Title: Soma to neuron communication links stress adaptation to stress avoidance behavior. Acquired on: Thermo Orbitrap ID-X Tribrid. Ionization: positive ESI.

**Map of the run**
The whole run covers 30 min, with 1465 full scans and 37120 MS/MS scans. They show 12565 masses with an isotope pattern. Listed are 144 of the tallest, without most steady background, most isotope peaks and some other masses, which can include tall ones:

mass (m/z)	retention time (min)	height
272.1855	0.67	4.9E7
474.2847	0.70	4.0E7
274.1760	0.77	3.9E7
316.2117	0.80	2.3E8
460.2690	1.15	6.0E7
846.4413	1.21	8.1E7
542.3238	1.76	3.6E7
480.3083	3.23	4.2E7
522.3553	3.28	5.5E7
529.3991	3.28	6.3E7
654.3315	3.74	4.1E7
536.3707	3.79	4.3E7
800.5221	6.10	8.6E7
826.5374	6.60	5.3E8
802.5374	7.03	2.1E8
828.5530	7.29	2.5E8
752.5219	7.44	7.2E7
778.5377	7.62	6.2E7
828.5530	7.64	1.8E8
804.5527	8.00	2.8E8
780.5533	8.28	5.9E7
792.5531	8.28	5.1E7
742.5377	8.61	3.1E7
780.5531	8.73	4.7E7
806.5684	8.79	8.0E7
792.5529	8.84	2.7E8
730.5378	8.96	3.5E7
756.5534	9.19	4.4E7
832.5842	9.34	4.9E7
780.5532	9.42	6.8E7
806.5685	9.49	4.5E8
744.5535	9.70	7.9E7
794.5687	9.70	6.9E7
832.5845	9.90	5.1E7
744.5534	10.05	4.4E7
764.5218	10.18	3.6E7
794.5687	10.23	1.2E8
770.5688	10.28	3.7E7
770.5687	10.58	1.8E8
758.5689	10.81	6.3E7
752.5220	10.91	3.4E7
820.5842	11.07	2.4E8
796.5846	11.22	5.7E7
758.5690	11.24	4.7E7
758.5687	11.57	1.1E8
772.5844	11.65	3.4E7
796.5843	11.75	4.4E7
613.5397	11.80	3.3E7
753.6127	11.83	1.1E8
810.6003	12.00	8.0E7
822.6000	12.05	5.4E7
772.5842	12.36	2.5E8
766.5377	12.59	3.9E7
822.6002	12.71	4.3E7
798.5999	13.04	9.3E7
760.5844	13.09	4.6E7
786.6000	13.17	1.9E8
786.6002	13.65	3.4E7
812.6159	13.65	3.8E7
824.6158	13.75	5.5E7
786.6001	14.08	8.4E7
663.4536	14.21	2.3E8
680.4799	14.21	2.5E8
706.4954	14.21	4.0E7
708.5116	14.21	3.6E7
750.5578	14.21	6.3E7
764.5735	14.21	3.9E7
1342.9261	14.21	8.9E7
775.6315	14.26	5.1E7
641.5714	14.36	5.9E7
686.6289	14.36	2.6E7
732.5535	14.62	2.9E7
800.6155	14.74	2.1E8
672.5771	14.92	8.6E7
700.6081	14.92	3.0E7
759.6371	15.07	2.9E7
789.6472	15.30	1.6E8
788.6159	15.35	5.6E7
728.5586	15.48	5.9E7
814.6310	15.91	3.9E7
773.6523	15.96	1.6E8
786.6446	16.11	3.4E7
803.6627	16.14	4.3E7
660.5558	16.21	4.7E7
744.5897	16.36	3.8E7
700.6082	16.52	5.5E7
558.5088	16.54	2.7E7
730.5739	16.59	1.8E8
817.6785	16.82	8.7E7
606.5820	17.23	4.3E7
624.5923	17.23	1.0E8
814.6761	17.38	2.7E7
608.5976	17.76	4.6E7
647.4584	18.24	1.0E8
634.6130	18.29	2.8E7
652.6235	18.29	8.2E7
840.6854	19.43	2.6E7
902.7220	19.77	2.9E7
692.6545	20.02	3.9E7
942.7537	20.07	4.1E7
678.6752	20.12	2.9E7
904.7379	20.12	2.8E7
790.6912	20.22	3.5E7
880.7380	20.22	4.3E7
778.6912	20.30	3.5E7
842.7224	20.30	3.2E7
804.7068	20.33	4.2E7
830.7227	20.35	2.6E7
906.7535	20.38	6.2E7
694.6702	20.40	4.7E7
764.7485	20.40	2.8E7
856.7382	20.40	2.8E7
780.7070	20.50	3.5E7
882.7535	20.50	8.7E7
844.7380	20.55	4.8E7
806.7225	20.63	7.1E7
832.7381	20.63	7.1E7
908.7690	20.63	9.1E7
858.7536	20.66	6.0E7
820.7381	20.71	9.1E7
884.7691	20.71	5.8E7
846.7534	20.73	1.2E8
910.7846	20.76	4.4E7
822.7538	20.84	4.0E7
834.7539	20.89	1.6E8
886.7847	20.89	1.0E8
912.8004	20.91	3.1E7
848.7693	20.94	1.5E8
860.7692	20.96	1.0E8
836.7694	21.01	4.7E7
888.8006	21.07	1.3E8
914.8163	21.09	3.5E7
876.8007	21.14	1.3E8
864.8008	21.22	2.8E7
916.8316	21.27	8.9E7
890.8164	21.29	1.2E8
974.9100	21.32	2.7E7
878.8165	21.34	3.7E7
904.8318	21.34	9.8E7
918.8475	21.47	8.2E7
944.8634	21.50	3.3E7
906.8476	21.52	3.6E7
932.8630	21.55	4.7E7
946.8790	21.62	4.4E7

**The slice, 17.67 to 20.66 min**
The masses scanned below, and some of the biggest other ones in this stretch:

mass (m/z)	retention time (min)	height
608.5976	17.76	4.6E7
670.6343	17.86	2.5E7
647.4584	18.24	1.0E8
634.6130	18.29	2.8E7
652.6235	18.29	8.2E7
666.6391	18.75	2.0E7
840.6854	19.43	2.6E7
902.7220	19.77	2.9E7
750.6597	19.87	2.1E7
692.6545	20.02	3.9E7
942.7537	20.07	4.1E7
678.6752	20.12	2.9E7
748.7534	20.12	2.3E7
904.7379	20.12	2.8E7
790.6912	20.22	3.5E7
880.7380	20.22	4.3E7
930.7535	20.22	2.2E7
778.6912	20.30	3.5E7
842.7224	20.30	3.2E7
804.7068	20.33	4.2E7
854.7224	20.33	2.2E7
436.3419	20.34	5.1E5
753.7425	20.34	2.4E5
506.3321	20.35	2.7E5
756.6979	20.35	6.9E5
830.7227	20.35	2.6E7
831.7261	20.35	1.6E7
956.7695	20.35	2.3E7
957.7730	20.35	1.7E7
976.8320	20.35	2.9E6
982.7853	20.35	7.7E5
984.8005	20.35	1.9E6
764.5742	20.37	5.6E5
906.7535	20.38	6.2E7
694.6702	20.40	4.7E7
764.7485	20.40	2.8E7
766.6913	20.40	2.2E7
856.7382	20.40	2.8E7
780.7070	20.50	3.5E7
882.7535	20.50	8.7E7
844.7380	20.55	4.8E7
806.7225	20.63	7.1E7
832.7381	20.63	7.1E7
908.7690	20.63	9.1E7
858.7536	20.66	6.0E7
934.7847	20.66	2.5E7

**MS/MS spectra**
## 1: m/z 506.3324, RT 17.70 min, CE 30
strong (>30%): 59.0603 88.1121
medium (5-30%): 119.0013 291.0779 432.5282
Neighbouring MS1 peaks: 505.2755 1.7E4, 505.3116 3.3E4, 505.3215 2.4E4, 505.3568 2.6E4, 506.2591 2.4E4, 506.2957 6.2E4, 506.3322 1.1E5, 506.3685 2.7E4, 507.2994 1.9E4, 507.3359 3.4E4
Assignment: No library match. No formula scored well. Low-mass fragments fit 88.1121 C5H14N+, 59.0603 C2H7N2+.

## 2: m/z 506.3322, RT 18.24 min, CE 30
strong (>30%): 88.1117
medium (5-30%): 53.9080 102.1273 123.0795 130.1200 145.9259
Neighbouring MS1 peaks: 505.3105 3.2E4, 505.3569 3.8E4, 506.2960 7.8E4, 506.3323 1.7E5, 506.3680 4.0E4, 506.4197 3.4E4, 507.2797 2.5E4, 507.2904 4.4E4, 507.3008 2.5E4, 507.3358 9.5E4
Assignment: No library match. No formula scored well. Low-mass fragments fit 102.1273 C6H16N+, 88.1117 C5H14N+.

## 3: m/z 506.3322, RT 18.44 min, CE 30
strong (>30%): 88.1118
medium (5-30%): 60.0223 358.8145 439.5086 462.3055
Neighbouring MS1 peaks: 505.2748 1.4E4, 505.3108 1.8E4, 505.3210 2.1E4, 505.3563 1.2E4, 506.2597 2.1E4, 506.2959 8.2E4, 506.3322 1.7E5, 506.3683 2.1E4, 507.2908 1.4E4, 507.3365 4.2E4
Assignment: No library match. Tentative formulas, best first: C25H48NO9+, score 0.48. Low-mass fragments fit 88.1118 C5H14N+.

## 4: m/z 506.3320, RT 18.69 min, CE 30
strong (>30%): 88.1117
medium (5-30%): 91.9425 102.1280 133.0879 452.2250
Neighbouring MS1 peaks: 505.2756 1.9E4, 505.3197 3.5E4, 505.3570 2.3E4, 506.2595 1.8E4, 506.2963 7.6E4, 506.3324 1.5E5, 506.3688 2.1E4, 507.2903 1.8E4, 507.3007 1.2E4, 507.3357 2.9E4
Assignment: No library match. Tentative formulas, best first: C25H48NO9+, score 0.35. Low-mass fragments fit 88.1117 C5H14N+.

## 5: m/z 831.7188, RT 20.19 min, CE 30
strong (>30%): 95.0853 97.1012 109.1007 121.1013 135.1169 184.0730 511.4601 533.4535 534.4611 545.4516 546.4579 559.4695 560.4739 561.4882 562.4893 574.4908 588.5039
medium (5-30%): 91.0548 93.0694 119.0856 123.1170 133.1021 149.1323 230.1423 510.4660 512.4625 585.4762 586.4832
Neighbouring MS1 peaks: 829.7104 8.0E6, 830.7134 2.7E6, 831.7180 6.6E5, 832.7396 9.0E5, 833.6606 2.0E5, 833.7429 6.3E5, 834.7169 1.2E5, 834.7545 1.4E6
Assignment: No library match. No formula scored well. Low-mass fragments fit 149.1323 C11H17+, 135.1169 C10H15+, 123.1170 C9H15+, 121.1013 C9H13+, 119.0856 C9H11+, 109.1007 C8H13+, 97.1012 C7H13+, 95.0853 C7H11+, 93.0694 C7H9+.

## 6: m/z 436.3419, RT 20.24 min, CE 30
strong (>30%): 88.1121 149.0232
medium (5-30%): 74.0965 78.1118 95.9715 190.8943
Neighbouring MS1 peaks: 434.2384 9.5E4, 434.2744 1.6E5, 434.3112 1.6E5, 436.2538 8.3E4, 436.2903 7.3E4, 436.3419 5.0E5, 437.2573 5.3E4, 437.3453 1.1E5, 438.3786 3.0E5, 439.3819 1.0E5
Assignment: Ion formula probably C26H46NO4+. Class: Benzene and substituted derivatives.
Peaks:
149.0232 C8H5O3+

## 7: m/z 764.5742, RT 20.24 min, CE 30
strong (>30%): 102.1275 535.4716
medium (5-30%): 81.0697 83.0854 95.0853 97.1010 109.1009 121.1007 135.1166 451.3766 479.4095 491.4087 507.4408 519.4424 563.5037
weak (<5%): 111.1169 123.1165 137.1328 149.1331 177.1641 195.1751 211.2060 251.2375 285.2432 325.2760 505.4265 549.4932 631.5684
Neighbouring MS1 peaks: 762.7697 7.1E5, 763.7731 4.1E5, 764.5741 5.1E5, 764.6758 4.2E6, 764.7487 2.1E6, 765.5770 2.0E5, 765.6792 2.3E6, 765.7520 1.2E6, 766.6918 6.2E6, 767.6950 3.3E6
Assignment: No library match. No formula scored well. Low-mass fragments fit 135.1166 C10H15+, 121.1007 C9H13+, 109.1009 C8H13+, 102.1275 C6H16N+, 97.1010 C7H13+, 95.0853 C7H11+, 83.0854 C6H11+, 81.0697 C6H9+. The spectrum may be mixed.

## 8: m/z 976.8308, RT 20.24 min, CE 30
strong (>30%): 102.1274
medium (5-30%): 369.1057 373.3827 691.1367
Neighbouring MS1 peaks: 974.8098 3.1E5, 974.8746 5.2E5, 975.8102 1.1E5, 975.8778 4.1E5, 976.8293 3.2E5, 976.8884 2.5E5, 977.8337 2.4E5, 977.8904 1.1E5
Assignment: Ion formula probably C63H110NO6+.
Peaks:
373.3827 C27H49+

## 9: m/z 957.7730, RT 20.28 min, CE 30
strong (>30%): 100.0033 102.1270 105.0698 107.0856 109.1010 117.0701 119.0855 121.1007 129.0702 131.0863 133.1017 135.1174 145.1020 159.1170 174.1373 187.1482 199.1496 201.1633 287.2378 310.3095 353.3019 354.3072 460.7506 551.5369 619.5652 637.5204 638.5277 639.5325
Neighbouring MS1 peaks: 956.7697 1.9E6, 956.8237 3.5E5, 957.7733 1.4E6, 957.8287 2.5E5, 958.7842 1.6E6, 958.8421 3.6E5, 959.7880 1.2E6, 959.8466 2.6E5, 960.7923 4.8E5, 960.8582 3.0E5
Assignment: Composition C62H102NO6+; not identified further. Class: Glycerolipids. What was isolated is the M+1 isotope of that ion.

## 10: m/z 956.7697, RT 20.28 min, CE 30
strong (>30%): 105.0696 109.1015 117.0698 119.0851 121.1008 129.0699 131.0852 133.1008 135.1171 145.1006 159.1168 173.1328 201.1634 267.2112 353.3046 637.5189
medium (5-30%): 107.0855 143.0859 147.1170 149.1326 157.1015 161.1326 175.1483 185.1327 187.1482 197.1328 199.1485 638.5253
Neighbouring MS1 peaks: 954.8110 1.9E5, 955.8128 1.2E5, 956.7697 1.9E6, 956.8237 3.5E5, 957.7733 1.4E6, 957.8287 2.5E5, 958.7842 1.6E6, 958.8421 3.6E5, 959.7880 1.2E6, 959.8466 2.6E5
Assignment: Ion formula probably C60H103NNaO6+. This ion alone may not settle the call.
Peaks:
105.0696 C8H9+
107.0855 C8H11+
109.1015 C8H13+
117.0698 C9H9+
119.0851 C9H11+
121.1008 C9H13+
129.0699 C10H9+
131.0852 C10H11+
133.1008 C10H13+
135.1171 C10H15+
143.0859 C11H11+
145.1006 C11H13+
147.1170 C11H15+
149.1326 C11H17+
157.1015 C12H13+
159.1168 C12H15+
161.1326 C12H17+
173.1328 C13H17+
175.1483 C13H19+
185.1327 C14H17+
187.1482 C14H19+
197.1328 C15H17+
199.1485 C15H19+
201.1634 C15H21+
353.3046 C22H41O3+
637.5189 C42H69O4+
638.5253 C43H69NNaO+

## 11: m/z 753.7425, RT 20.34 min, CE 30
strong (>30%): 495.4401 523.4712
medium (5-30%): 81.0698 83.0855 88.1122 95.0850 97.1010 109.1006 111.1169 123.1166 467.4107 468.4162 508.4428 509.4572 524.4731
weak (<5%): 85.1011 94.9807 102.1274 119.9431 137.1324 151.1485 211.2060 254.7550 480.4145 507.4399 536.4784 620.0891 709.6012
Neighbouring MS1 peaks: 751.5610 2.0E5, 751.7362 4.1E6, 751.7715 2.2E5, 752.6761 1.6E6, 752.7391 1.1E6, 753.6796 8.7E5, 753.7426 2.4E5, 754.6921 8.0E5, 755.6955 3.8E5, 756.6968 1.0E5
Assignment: Ion formula probably C47H97N2O4+. This ion alone may not settle the call. Much of the strong signal is not assigned to this ion. The spectrum may be mixed.

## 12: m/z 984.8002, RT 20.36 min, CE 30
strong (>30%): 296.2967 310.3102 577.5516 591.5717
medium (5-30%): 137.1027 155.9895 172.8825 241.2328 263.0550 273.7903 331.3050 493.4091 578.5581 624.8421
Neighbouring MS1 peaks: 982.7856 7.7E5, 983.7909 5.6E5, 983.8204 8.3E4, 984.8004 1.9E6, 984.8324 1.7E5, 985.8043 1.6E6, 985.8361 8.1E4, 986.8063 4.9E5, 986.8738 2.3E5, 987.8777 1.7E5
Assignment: Ion formula probably C62H107NNaO6+. This ion alone may not settle the call.
Peaks:
155.9895 C3H3NNaO5+
263.0550 C13H11O6+
310.3102 C20H40NO+
577.5516 C36H74NaO3+

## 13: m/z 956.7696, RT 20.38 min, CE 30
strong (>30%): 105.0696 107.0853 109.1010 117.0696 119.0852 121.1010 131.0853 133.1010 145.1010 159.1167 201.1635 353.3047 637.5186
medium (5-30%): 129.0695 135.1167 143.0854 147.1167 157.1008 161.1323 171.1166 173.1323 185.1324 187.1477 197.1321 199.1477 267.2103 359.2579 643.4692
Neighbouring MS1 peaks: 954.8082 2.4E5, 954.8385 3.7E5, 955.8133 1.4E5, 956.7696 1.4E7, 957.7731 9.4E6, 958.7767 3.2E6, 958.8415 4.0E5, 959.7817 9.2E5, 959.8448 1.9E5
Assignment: Ion formula probably C60H103NNaO6+. This ion alone may not settle the call.
Peaks:
105.0696 C8H9+
107.0853 C8H11+
109.1010 C8H13+
117.0696 C9H9+
119.0852 C9H11+
121.1010 C9H13+
129.0695 C10H9+
131.0853 C10H11+
133.1010 C10H13+
135.1167 C10H15+
143.0854 C11H11+
145.1010 C11H13+
147.1167 C11H15+
157.1008 C12H13+
159.1167 C12H15+
161.1323 C12H17+
171.1166 C13H15+
173.1323 C13H17+
185.1324 C14H17+
187.1477 C14H19+
197.1321 C15H17+
199.1477 C15H19+
201.1635 C15H21+
267.2103 C20H27+
353.3047 C22H41O3+
359.2579 C23H35O3+
637.5186 C42H69O4+
643.4692 C41H64NaO4+

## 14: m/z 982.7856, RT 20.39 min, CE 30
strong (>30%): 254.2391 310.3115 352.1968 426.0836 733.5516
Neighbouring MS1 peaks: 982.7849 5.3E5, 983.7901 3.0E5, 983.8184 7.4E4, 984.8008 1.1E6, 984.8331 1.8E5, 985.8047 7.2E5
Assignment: Ion formula probably C62H105NNaO6+. This ion alone may not settle the call.

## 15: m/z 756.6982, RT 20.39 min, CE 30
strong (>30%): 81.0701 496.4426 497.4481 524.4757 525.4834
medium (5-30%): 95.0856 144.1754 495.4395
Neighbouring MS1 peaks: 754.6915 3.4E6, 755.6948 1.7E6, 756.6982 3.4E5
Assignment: Ion formula probably C46H92NO6+. What was isolated is the M+2 isotope of that ion.

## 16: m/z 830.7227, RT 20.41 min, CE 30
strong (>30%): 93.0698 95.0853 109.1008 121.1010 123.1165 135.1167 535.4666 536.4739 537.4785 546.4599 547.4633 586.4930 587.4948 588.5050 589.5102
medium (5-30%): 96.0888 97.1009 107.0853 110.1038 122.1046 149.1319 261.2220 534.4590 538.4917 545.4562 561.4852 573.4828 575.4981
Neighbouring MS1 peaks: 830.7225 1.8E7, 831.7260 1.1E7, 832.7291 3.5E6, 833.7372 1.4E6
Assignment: Composition C52H96NO6+; not identified further.

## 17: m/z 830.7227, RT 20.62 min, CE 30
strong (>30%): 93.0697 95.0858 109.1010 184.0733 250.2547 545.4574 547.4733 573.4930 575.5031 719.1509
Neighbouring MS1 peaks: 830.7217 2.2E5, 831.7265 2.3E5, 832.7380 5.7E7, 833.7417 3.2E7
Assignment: Lipid: TG 49:4 (C52H92O6, [M+NH4]+). Sum composition; the individual chains are not resolved.
Peaks:
93.0697 C7H9+
95.0858 C7H11+
109.1010 C8H13+
575.5031 C37H67O4+

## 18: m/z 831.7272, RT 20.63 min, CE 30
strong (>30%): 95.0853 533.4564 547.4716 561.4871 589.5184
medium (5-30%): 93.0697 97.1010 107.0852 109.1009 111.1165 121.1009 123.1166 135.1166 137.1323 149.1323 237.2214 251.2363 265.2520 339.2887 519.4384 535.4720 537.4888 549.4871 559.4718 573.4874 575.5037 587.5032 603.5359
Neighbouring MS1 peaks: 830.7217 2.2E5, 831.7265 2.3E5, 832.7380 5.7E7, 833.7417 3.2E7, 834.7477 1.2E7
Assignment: Ion formula probably C52H96NO6+.

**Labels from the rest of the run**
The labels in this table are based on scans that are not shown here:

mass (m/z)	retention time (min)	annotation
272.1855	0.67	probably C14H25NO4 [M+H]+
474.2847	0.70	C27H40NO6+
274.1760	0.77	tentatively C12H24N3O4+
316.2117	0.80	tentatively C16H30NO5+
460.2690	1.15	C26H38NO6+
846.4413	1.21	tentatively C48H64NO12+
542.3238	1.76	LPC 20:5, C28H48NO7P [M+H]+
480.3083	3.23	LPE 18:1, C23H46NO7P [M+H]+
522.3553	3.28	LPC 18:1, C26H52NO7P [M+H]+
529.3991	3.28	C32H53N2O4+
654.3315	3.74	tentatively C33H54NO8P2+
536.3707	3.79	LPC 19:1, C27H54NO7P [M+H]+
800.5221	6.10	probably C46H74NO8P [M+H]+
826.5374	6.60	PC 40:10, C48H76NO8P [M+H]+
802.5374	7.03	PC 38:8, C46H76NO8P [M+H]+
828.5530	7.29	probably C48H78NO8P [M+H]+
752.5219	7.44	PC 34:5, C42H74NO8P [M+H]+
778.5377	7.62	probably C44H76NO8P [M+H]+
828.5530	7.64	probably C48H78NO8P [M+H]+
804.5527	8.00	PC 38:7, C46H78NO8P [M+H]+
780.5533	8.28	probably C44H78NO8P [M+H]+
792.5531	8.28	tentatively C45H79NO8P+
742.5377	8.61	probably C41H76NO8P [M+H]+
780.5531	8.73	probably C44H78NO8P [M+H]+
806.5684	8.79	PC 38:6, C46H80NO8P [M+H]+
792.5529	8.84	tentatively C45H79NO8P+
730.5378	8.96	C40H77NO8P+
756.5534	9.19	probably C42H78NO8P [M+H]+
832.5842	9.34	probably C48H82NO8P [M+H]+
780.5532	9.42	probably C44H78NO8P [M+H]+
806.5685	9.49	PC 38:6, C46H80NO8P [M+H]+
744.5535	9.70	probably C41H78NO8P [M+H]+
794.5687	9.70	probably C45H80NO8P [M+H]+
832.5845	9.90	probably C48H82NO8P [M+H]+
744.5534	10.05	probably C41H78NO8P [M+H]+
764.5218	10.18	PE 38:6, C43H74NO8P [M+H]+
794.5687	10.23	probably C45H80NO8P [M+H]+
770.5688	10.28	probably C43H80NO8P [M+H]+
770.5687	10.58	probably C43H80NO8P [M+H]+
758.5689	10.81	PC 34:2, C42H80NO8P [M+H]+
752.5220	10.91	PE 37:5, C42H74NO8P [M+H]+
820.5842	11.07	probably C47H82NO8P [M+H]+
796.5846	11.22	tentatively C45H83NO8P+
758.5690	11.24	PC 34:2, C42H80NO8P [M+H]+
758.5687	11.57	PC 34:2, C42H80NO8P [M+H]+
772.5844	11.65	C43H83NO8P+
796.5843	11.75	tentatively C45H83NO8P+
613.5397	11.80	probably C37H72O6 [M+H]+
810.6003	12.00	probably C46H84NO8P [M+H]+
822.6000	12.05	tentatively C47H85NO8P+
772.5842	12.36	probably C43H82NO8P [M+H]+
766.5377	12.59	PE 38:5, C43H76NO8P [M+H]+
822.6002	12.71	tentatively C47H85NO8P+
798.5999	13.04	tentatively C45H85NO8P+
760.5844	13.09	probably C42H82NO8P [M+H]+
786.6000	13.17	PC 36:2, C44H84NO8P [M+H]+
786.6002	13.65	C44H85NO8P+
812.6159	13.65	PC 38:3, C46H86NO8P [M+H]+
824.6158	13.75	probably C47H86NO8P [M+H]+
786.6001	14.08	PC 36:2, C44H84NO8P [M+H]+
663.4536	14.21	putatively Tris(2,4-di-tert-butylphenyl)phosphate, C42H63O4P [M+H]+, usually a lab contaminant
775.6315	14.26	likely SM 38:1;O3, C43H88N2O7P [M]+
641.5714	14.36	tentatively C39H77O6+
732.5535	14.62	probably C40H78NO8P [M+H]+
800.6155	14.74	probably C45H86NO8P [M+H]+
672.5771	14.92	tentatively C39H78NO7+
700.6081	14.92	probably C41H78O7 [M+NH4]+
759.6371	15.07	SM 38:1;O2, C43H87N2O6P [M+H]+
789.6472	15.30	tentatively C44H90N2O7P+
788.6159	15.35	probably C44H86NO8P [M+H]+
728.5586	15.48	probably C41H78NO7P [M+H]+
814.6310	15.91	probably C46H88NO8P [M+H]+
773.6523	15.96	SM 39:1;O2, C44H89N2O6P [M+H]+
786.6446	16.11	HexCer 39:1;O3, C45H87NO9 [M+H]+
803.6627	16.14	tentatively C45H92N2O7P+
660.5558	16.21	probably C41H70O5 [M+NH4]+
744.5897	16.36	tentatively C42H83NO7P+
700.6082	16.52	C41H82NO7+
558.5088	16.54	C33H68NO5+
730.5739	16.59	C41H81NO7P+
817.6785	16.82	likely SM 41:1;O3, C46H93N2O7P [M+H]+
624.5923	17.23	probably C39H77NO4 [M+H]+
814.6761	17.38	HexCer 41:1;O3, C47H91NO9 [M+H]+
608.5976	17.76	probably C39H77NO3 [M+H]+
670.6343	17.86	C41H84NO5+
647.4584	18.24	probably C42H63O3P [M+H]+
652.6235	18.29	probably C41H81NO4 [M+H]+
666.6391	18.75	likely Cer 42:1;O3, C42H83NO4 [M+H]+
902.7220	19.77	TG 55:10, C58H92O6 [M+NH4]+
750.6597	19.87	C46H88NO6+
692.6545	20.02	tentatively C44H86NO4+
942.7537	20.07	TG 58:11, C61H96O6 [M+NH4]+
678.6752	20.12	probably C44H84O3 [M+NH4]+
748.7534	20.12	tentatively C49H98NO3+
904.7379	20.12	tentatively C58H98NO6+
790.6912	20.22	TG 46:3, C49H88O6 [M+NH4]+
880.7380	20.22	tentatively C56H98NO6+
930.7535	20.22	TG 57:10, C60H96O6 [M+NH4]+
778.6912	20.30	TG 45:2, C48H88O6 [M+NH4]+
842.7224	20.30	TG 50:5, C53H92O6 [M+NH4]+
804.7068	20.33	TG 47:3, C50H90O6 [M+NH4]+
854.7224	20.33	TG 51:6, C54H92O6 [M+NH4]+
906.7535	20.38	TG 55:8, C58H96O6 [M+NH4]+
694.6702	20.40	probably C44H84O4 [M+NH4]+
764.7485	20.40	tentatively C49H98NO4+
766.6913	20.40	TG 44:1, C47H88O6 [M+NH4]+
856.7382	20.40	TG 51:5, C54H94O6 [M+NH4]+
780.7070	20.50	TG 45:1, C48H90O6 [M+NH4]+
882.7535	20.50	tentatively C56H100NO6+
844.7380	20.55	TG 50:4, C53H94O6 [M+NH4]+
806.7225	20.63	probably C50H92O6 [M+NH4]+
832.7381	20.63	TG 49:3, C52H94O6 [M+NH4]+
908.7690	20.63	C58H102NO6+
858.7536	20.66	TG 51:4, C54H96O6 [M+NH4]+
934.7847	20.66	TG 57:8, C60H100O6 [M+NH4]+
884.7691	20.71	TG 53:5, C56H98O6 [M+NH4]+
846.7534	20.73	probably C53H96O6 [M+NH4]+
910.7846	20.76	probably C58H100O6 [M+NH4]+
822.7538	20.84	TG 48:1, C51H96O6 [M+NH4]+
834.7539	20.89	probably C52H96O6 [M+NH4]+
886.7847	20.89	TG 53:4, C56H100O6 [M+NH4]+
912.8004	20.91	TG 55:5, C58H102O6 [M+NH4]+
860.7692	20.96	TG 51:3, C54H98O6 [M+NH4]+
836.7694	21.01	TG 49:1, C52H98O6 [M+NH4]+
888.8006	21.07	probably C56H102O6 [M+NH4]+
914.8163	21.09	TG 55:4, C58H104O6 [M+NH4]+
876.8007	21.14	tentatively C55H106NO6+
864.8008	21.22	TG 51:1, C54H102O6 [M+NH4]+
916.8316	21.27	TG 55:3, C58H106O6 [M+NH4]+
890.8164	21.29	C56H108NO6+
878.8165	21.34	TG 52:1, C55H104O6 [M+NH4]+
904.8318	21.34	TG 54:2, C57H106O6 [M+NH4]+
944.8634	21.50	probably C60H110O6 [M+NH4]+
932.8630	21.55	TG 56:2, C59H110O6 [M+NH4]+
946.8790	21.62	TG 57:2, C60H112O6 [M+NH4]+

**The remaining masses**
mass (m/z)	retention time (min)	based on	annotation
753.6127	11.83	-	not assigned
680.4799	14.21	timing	probably [M+NH4]+ of the molecule that gives 663.4536 (putatively Tris(2,4-di-tert-butylphenyl)phosphate), usually a lab contaminant
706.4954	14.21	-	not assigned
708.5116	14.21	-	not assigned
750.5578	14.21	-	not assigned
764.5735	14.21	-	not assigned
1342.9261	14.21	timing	probably [2M+NH4]+ of the molecule that gives 663.4536 (putatively Tris(2,4-di-tert-butylphenyl)phosphate), usually a lab contaminant
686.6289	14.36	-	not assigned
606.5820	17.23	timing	probably [M+H-H2O]+ of the molecule that gives 624.5923 (C39H77NO4)
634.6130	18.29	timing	probably [M+H-H2O]+ of the molecule that gives 652.6235 (C41H81NO4)
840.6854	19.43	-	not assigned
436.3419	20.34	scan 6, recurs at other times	tentatively C26H46NO4+ (perhaps background, or a peak's tail)
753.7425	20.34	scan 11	tentatively C47H97N2O4+ (the spectrum may be mixed)
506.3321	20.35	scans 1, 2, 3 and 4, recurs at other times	not assigned (perhaps background, or a peak's tail)
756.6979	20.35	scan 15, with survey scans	probably an isotope peak of 754.6916
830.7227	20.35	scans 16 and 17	TG 49:4, C52H92O6 [M+NH4]+
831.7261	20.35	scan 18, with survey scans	probably an isotope peak of 830.7227
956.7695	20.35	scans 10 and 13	tentatively C60H103NNaO6+
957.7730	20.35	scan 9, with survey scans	probably an isotope peak of 956.7695
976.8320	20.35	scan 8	tentatively C63H110NO6+
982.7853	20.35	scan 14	tentatively C62H105NNaO6+
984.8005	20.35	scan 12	tentatively C62H107NNaO6+
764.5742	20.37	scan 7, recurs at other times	not assigned (perhaps background, or a peak's tail)
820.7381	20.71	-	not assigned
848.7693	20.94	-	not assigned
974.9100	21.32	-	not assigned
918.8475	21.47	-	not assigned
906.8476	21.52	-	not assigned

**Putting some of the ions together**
- At 14.21 min, 3 masses probably come from one molecule, putatively Tris(2,4-di-tert-butylphenyl)phosphate (C42H63O4P), usually a lab contaminant: 663.4536 [M+H]+, 680.4799 [M+NH4]+ and 1342.9261 [2M+NH4]+.
- At 17.23 min, 2 masses probably come from one molecule, C39H77NO4: 624.5923 [M+H]+ and 606.5820 [M+H-H2O]+.
- At 18.29 min, 2 masses probably come from one molecule, C41H81NO4: 652.6235 [M+H]+ and 634.6130 [M+H-H2O]+.